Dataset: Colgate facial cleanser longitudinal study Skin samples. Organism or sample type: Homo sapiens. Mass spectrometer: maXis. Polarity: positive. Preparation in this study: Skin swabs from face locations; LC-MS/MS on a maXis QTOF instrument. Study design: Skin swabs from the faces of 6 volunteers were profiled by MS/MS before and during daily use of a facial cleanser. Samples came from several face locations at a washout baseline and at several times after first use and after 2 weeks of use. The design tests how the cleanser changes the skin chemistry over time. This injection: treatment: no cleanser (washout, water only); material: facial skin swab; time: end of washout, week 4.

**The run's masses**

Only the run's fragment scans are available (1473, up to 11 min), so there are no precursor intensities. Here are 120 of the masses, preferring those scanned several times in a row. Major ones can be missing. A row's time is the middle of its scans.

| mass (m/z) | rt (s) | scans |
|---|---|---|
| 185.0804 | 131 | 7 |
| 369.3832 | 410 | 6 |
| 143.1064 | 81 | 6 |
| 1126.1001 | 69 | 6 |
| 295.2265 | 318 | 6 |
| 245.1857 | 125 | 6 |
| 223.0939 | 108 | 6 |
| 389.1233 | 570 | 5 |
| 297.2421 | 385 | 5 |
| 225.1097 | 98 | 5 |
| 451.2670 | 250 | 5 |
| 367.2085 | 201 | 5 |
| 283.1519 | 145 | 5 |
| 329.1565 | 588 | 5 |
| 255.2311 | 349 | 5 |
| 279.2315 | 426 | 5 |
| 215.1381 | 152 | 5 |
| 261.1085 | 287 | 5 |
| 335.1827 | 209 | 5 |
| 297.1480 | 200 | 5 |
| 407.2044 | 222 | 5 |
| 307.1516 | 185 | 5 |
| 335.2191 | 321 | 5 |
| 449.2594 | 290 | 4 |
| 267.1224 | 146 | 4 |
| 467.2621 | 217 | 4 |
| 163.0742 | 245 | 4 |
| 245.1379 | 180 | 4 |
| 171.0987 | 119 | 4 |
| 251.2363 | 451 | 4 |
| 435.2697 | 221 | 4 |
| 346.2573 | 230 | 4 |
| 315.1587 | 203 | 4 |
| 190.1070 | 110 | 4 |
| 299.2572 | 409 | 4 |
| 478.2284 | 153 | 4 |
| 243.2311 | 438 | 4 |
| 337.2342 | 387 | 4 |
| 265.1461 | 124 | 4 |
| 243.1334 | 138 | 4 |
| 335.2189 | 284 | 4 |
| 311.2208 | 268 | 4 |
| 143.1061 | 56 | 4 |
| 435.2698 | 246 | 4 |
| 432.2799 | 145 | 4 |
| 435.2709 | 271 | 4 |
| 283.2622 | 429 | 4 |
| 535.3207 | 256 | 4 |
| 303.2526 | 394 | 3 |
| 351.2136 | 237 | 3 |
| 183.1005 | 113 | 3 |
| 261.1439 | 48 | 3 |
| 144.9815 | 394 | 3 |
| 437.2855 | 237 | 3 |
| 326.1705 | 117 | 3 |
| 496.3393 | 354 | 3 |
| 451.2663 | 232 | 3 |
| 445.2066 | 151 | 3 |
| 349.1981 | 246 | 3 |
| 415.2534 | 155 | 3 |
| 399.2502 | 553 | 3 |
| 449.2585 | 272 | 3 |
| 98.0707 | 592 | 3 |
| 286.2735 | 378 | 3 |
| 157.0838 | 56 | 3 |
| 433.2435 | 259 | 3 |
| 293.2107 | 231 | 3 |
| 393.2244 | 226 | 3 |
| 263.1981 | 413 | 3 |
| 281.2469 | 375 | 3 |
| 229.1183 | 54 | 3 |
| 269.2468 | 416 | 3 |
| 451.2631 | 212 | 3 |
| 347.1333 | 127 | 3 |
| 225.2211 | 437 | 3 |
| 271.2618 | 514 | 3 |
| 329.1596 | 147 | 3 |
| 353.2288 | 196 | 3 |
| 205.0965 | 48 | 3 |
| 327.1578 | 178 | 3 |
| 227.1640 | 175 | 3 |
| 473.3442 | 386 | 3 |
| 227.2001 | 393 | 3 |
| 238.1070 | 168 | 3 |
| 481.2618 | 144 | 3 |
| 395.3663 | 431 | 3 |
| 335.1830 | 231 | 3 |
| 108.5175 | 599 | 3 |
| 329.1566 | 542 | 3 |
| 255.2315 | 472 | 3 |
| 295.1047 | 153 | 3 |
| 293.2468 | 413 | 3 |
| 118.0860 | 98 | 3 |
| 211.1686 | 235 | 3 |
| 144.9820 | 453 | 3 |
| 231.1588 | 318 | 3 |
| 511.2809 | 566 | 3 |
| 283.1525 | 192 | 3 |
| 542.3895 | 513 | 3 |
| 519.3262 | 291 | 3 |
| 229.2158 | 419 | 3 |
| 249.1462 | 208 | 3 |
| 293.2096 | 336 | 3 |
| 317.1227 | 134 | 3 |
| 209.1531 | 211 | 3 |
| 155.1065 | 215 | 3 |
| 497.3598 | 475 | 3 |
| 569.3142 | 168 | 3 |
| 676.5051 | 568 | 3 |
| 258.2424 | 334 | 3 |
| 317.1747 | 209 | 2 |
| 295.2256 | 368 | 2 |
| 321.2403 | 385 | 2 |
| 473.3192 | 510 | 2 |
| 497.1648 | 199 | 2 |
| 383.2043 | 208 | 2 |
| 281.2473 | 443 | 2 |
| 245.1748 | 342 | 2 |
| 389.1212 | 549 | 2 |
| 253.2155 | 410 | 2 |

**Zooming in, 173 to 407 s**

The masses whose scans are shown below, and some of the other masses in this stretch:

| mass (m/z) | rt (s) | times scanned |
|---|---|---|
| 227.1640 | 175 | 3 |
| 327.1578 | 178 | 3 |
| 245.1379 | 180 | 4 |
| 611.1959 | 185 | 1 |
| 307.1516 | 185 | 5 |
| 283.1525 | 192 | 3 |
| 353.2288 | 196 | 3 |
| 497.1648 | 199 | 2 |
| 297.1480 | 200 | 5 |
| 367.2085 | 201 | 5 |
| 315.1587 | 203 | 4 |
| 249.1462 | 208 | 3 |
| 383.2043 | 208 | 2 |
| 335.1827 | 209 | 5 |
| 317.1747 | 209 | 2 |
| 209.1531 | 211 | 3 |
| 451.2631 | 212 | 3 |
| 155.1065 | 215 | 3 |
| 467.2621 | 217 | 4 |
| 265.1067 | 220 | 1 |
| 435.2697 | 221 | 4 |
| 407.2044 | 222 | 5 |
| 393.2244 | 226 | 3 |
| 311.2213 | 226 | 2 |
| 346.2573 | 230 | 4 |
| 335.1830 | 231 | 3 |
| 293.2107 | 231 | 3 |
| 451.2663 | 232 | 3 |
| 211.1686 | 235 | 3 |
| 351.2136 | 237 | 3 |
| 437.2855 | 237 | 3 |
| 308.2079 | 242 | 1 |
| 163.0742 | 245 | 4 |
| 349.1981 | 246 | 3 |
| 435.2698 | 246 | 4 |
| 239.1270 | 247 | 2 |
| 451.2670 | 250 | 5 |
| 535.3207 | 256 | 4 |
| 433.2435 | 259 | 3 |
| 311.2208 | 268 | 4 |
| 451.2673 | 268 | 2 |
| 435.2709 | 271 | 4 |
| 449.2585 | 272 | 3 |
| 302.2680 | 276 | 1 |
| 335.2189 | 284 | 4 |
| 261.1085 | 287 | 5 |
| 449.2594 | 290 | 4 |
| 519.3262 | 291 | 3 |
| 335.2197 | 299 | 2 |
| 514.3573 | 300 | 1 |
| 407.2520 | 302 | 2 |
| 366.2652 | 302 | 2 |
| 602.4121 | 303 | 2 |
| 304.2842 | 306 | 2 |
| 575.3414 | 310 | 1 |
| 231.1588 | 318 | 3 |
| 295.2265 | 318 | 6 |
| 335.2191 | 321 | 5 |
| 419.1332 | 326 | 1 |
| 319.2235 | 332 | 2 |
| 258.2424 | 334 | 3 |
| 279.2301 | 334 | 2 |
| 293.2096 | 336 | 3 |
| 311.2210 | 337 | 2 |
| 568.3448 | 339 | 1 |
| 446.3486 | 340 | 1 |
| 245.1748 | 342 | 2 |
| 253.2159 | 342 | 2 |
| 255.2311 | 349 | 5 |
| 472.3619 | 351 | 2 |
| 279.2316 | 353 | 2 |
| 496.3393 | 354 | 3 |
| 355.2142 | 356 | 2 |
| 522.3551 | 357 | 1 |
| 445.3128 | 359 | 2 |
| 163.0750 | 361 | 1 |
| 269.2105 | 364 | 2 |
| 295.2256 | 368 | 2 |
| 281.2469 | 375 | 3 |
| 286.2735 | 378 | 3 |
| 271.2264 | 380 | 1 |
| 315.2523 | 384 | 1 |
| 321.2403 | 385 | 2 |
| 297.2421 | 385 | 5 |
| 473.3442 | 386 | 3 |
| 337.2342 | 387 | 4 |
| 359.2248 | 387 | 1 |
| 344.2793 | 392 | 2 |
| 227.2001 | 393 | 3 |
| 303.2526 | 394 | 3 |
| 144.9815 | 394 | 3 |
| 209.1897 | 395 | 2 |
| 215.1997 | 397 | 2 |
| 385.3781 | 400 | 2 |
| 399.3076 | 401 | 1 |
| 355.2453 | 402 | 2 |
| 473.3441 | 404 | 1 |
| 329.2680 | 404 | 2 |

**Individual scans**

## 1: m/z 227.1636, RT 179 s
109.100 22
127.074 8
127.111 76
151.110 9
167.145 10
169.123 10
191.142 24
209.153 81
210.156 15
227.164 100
Composition C13H23O3+; not identified further.
Assigned peaks:
- 109.100 C8H13+
- 127.074 C7H11O2+
- 127.111 C8H15O+
- 169.123 C10H17O2+ (C3H6O lost)
- 191.142 C13H19O+ (2 H2O lost)
- 209.153 C13H21O2+ (H2O lost)
- 227.164 precursor

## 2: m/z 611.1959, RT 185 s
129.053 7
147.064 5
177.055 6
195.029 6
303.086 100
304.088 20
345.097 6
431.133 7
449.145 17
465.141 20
Level 2: Hesperidin | C28H34O15 | [M+H]+ | C1(O)C(O)C(C)OC(OCC2OC(Oc3cc(O)c4c(c3)OC(c3ccc(OC)c(O)c3)CC4=O)C(O)C(O)C2O)C1O Isomers are not excluded. Belongs to Phenylpropanoids and polyketides > Flavonoids.
Assigned peaks:
- 129.053 C6H9O3+
- 147.064 C6H11O4+
- 177.055 C10H9O3+
- 195.029 C9H7O5+
- 303.086 C16H15O6+
- 345.097 C18H17O7+
- 431.133 C22H23O9+
- 449.145 C22H25O10+
- 465.141 C22H25O11+

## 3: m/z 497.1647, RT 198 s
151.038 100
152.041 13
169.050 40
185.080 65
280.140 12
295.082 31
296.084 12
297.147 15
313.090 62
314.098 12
Ion C23H29O12+, likely [M+H]+ of C23H28O12; structure open. Class: Tannins.
Ranked candidates for C23H28O12 [M+H]+:
- COc1cc(C(=O)OCC2OC(Oc3cc(OC)c(OC)c(OC)c3)C(O)C(O)C2O)ccc1O: 0.44
- not listed: 0.56
Assigned peaks:
- 151.038 C8H7O3+
- 169.050 C8H9O4+
- 185.080 C9H13O4+
- 295.082 C14H15O7+
- 297.147 C19H21O3+
- 313.090 C14H17O8+

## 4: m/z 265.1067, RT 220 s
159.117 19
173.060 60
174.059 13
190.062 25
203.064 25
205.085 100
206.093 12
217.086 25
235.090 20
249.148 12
Composition C14H17O5+; not identified further.
Assigned peaks:
- 159.117 C12H15+
- 173.060 C11H9O2+ (C3H8O3 lost)
- 205.085 C12H13O3+ (C2H4O2 lost)
- 217.086 C13H13O3+ (CH4O2 lost)

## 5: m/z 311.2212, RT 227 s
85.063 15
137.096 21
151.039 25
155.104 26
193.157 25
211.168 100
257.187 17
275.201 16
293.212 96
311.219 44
Best ion formula, uncertain: C18H31O4+.
Assigned peaks:
- 85.063 C5H9O+
- 137.096 C9H13O+
- 151.039 C8H7O3+
- 193.157 C13H21O+
- 211.168 C13H23O2+
- 275.201 C18H27O2+ (2 H2O lost)
- 293.212 C18H29O3+ (H2O lost)
- 311.219 precursor

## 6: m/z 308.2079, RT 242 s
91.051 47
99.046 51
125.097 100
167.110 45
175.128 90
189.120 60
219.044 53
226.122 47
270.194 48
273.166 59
No formula scored well. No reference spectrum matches.

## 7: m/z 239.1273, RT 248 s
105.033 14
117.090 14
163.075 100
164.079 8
Ion C13H19O4+, likely [M+H]+ of C13H18O4; structure open. Class: Benzene and substituted derivatives.
Assigned peaks:
- 105.033 C7H5O+
- 117.090 C6H13O2+
- 163.075 C10H11O2+ (C3H8O2 lost)

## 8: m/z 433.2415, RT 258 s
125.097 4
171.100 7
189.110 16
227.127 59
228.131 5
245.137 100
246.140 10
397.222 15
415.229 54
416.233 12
Best ion formula, uncertain: C21H37O9+.
Assigned peaks:
- 171.100 C9H15O3+
- 227.127 C12H19O4+
- 245.137 C12H21O5+
- 397.222 C21H33O7+ (2 H2O lost)
- 415.229 C21H35O8+ (H2O lost)

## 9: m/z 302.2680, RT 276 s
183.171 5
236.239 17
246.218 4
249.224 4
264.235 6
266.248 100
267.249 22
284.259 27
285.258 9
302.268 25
Composition C17H36NO3+; not identified further. Another ion of the same compound would help confirm this.
Assigned peaks:
- 266.248 C17H32NO+ (2 H2O lost)
- 284.259 C17H34NO2+ (H2O lost)
- 302.268 precursor

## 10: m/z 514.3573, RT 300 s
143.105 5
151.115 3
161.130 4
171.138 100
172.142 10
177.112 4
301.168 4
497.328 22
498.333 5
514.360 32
Ion C24H52NO10+, likely [M+NH4]+ of C24H48O10; structure open. Class: Fatty Acyls.
Ranked candidates for C24H48O10 [M+NH4]+:
- CCCCCCCC(=O)OCCOCCOCCOCCOCCOCCOCCOCCO: 0.42
- CCCCC(CC)C(=O)OCCOCCOCCOCCOCCOCCOCCOCCO: 0.23
- not listed: 0.35
Assigned peaks:
- 143.105 C8H15O2+
- 171.138 C10H19O2+
- 497.328 C24H49O10+ (NH3 lost)
- 514.360 precursor

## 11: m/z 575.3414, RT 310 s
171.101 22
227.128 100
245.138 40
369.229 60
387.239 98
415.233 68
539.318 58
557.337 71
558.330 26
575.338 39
Ion C29H51O11+, likely [M+H]+ of C29H50O11; structure open. Class: Glycerolipids.
Assigned peaks:
- 171.101 C9H15O3+
- 227.128 C12H19O4+
- 245.138 C12H21O5+
- 369.229 C20H33O6+
- 387.239 C20H35O7+
- 415.233 C21H35O8+
- 539.318 C29H47O9+ (2 H2O lost)
- 575.338 precursor

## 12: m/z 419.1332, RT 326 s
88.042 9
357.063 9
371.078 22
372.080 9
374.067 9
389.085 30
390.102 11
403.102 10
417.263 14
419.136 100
Ion C21H23O9+, likely [M+H]+ of C21H22O9; structure open.

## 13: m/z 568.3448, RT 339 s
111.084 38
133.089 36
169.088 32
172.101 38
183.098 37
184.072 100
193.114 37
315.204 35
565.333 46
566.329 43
No formula scored well. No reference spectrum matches.

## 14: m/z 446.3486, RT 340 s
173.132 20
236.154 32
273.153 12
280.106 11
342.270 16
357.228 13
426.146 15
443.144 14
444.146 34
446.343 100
Best ion formula, uncertain: C24H48NO6+. A better scan would help confirm this.

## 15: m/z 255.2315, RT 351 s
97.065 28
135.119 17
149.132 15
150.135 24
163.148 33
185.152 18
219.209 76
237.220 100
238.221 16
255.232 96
Composition C16H31O2+; not identified further. Class: Lactones.
Ranked candidates for C16H30O2 [M+H]+:
- 5-hexadecanolide, CCCCCCCCCCCC1CCCC(=O)O1: 0.20
- not listed: 0.80
Assigned peaks:
- 97.065 C6H9O+
- 219.209 C16H27+ (2 H2O lost)
- 237.220 C16H29O+ (H2O lost)
- 255.232 precursor

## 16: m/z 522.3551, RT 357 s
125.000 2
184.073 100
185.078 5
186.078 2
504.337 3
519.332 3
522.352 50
Composition C26H53NO7P+; not identified further. Class: Glycerophospholipids.
Assigned peaks:
- 184.073 C5H15NO4P+
- 522.352 precursor

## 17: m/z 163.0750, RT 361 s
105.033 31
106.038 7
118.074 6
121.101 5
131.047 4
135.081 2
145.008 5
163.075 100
Ion C10H11O2+, likely [M+H]+ of C10H10O2; structure open.
Ranked candidates for C10H10O2 [M+H]+:
- Benzoylacetone, CC(=O)CC(=O)c1ccccc1: 0.44
- [6-(2-methoxyethenyl)cyclohexa-2,4-dien-1-ylidene]methanone, COC=CC1C=CC=CC1=C=O: 0.14
- Allyl benzoate, C=CCOC(=O)c1ccccc1: 0.07
- not listed: 0.35
Assigned peaks:
- 105.033 C7H5O+ (C3H6O lost)
- 135.081 C9H11O+ (CO lost)
- 163.075 precursor

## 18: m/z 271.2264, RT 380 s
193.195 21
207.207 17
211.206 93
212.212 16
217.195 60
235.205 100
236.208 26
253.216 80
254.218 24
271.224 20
Composition C16H31O3+; not identified further.
Assigned peaks:
- 193.195 C14H25+ (C2H6O3 lost)
- 211.206 C14H27O+ (C2H4O2 lost)
- 217.195 C16H25+ (3 H2O lost)
- 235.205 C16H27O+ (2 H2O lost)
- 253.216 C16H29O2+ (H2O lost)
- 271.224 precursor

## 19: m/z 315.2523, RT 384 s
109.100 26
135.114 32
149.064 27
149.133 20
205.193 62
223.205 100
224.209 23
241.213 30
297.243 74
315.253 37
Ion C18H35O4+, likely [M+H]+ of C18H34O4; structure open. Class: Glycerolipids.
Assigned peaks:
- 109.100 C8H13+
- 149.133 C11H17+
- 205.193 C15H25+
- 223.205 C15H27O+ (C3H8O3 lost)
- 297.243 C18H33O3+ (H2O lost)
- 315.253 precursor

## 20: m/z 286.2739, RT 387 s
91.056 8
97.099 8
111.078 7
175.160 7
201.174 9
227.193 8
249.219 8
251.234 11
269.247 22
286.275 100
Composition C17H36NO2+; not identified further.

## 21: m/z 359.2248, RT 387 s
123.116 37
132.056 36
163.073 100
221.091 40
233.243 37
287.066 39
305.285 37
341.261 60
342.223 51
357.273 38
Small ions: 123.116 C9H15+. No formula scored well. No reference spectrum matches.

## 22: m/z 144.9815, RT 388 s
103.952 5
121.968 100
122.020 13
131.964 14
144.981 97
Reads as inorganic or metal-containing ion.

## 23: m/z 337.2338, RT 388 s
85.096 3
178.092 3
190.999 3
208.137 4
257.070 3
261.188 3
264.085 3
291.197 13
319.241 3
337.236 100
Elutes with scan 19, and together they fit one molecule, C18H34O4, as [M+H]+ there and [M+Na]+ here. Going by this scan only: Composition C20H33O4+; not identified further. A better scan would help confirm this.

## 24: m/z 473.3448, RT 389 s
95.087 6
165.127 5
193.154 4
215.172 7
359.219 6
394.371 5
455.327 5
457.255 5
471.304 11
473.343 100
Best ion formula, uncertain: C26H49O7+. A better scan would help confirm this.

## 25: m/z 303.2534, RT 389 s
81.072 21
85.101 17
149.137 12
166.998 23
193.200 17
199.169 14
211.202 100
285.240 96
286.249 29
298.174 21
Composition C17H35O4+; not identified further. Much of the strong signal is not assigned to this ion.

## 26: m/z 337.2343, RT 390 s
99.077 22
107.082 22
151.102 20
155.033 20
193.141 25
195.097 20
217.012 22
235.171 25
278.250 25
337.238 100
Elutes with scan 19, and together they fit one molecule, C18H34O4, as [M+H]+ there and [M+Na]+ here. Going by this scan only: Best ion formula, uncertain: C20H33O4+. A better scan would help confirm this.

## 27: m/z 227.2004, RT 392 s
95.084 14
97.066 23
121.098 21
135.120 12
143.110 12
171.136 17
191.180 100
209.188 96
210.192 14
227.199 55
Ion C14H27O2+, likely [M+H]+ of C14H26O2; structure open. A better scan would help confirm this.
Ranked candidates for C14H26O2 [M+H]+:
- delta-Tetradecalactone, CCCCCCCCCC1CCCC(=O)O1: 0.17
- not listed: 0.83
Assigned peaks:
- 95.084 C7H11+
- 191.180 C14H23+ (2 H2O lost)
- 209.188 C14H25O+ (H2O lost)
- 227.199 precursor

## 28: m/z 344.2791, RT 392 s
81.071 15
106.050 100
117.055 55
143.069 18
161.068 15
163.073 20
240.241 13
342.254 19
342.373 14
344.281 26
Best ion formula, uncertain: C19H38NO4+.

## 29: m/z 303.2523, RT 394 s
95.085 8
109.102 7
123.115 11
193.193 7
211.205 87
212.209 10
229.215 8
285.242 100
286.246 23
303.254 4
Lipid MG 14:0 (C17H34O4, [M+H]+), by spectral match. (monoacylglycerol).
Assigned peaks:
- 95.085 C7H11+
- 109.102 C8H13+
- 193.193 C14H25+
- 211.205 C14H27O+ (C3H8O3 lost)
- 229.215 C14H29O2+ (C3H6O2 lost)
- 285.242 C17H33O3+ (H2O lost)
- 303.254 precursor

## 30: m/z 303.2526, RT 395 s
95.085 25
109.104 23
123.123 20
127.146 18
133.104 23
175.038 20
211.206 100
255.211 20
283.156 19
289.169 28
Tentatively the lipid MG 14:0 (C17H34O4, [M+H]+). Much of the strong signal is not assigned to this ion.

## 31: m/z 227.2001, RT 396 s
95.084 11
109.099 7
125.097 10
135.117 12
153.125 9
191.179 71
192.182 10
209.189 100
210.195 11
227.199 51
Tentatively delta-Tetradecalactone, CCCCCCCCCC1CCCC(=O)O1 or a related isomer (C14H26O2, [M+H]+). Class: Lactones.
Ranked candidates for C14H26O2 [M+H]+:
- delta-Tetradecalactone, CCCCCCCCCC1CCCC(=O)O1: 0.36
- gamma-Tetradecalactone, CCCCCCCCCCC1CCC(=O)O1: 0.07
- 8-heptyloxocan-2-one, CCCCCCCC1CCCCCC(=O)O1: 0.04
- not listed: 0.53
Assigned peaks:
- 95.084 C7H11+
- 125.097 C8H13O+
- 191.179 C14H23+ (2 H2O lost)
- 209.189 C14H25O+ (H2O lost)
- 227.199 precursor

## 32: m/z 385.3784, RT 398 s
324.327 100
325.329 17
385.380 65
Ion C23H49N2O2+, likely [M+H]+ of C23H48N2O2; structure open.
Ranked candidates for C23H48N2O2 [M+H]+:
- N,N-dimethyl-3-(octadecanoylamino)propan-1-amine oxide, CCCCCCCCCCCCCCCCCC(=O)NCCC[N+](C)(C)[O-]: 0.47
- not listed: 0.53
Assigned peaks:
- 324.327 C21H42NO+ (C2H7NO lost)
- 385.380 precursor

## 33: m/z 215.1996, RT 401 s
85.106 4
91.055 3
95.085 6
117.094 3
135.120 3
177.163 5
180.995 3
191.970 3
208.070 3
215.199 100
Ion C13H27O2+, likely [M+H]+ of C13H26O2; structure open.

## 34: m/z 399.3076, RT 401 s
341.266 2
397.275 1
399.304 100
Ion C21H44NaO5+, likely [M+Na]+ of C21H44O5; structure open. Another ion of the same compound would help confirm this.

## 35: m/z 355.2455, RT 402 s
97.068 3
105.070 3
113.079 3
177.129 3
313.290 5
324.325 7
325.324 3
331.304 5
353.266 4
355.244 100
Small ions: 105.070 C8H9+. No formula scored well. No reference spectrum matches.

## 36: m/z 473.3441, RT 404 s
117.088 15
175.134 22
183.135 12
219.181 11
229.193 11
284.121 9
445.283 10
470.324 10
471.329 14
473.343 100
Best ion formula, uncertain: C24H50NaO7+. Another ion of the same compound would help confirm this.

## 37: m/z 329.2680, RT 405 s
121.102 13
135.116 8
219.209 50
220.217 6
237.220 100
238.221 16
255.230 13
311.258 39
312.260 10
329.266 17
Probably MG 16:1, C19H36O4, as [M+H]+.
Assigned peaks:
- 135.116 C10H15+
- 219.209 C16H27+
- 237.220 C16H29O+ (C3H8O3 lost)
- 255.230 C16H31O2+ (C3H6O2 lost)
- 311.258 C19H35O3+ (H2O lost)
- 329.266 precursor

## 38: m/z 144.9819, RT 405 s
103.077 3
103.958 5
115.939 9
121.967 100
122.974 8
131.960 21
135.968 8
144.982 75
Reads as inorganic or metal-containing ion.

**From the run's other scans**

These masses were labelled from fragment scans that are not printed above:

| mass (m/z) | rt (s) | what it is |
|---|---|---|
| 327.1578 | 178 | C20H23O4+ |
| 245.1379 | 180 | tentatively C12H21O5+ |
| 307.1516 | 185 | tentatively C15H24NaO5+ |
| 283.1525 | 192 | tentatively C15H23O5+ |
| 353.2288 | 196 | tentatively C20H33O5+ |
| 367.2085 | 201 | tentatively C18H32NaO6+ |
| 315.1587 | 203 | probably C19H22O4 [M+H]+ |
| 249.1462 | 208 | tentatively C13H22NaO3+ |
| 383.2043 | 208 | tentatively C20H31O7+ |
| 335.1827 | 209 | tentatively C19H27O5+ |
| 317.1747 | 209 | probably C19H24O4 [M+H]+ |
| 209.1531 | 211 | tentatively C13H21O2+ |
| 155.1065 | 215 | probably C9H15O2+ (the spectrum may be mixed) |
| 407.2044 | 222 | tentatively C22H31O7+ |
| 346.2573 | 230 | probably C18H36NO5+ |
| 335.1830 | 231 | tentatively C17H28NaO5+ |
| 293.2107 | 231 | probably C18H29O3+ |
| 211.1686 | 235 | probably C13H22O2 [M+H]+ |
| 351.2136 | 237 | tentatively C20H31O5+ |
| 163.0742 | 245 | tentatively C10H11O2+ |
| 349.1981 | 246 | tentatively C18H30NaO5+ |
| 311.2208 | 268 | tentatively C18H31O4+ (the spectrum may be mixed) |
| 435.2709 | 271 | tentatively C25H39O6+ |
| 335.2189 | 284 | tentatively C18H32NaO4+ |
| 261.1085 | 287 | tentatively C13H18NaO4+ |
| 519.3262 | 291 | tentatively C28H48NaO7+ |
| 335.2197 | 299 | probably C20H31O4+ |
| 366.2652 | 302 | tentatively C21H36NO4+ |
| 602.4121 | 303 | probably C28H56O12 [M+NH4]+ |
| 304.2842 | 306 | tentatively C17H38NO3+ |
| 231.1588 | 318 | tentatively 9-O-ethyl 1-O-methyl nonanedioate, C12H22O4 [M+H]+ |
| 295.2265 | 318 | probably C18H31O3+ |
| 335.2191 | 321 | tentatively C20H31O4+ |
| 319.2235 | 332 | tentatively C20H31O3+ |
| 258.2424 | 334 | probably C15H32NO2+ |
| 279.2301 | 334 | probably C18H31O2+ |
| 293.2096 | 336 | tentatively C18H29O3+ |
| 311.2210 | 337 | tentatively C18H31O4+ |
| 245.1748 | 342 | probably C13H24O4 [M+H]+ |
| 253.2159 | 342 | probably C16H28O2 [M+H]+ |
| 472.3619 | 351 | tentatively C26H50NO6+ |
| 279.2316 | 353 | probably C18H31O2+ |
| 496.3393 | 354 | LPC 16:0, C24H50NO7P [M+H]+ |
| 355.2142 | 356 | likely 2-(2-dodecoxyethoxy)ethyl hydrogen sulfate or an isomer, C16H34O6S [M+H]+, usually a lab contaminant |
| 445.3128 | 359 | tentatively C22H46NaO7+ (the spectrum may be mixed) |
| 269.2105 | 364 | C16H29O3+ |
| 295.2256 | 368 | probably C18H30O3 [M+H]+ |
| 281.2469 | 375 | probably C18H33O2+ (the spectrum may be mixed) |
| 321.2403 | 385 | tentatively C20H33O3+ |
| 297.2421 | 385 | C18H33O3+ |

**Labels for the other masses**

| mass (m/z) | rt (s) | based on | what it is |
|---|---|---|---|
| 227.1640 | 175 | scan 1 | C13H23O3+ |
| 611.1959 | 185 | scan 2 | putatively Hesperidin or an isomer, C28H34O15 [M+H]+ |
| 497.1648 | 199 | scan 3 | probably C23H28O12 [M+H]+ |
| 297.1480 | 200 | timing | probably [M+H-H2O]+ of the molecule that gives 315.1587 (C19H22O4) |
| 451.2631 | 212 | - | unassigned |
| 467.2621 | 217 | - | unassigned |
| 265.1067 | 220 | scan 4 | C14H17O5+ |
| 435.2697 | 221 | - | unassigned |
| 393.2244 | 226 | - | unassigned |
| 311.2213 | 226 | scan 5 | tentatively C18H31O4+ |
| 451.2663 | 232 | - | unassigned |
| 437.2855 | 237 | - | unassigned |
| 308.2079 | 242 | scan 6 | unassigned |
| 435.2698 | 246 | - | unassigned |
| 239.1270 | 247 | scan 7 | probably C13H18O4 [M+H]+ |
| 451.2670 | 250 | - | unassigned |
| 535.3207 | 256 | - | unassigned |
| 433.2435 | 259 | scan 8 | tentatively C21H37O9+ |
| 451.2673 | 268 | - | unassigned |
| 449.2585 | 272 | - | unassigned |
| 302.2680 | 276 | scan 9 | probably C17H36NO3+ |
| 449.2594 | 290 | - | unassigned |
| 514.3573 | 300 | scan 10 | probably C24H48O10 [M+NH4]+ |
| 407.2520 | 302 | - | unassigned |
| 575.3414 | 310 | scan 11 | probably C29H50O11 [M+H]+ |
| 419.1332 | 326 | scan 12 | probably C21H22O9 [M+H]+ |
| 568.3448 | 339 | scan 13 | unassigned |
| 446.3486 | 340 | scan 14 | tentatively C24H48NO6+ |
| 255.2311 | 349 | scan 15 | C16H31O2+ |
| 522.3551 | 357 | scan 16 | C26H53NO7P+ |
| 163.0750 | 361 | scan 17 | probably C10H10O2 [M+H]+ |
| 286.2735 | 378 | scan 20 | probably C17H36NO2+ |
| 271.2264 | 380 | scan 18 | C16H31O3+ |
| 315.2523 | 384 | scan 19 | probably C18H34O4 [M+H]+ |
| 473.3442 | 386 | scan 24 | tentatively C26H49O7+ |
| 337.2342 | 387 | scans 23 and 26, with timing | probably C20H33O4+, though it may just be [M+Na]+ of the molecule that gives 315.2523 (C18H34O4) |
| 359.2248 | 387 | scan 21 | unassigned |
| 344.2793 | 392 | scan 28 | tentatively C19H38NO4+ |
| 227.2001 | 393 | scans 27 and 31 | tentatively delta-Tetradecalactone or an isomer, C14H26O2 [M+H]+ |
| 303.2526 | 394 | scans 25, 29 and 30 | putatively MG 14:0, C17H34O4 [M+H]+ |
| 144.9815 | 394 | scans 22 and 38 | probably an inorganic or metal-containing ion |
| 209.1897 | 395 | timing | probably [M+H-H2O]+ of the molecule that gives 227.2001 (tentatively delta-Tetradecalactone or an isomer) |
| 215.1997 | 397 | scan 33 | probably C13H26O2 [M+H]+ |
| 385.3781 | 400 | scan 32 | probably C23H48N2O2 [M+H]+ |
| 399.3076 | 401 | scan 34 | probably C21H44O5 [M+Na]+ |
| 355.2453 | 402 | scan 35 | unassigned |
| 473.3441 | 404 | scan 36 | tentatively C24H50NaO7+ |
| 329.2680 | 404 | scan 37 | likely MG 16:1, C19H36O4 [M+H]+ |

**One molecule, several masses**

- At 203 s, 2 masses probably come from one molecule, C19H22O4: 315.1587 [M+H]+ and 297.1480 [M+H-H2O]+.
- At 393 s, 2 masses probably come from one molecule, tentatively delta-Tetradecalactone or an isomer (C14H26O2): 227.2001 [M+H]+ and 209.1897 [M+H-H2O]+.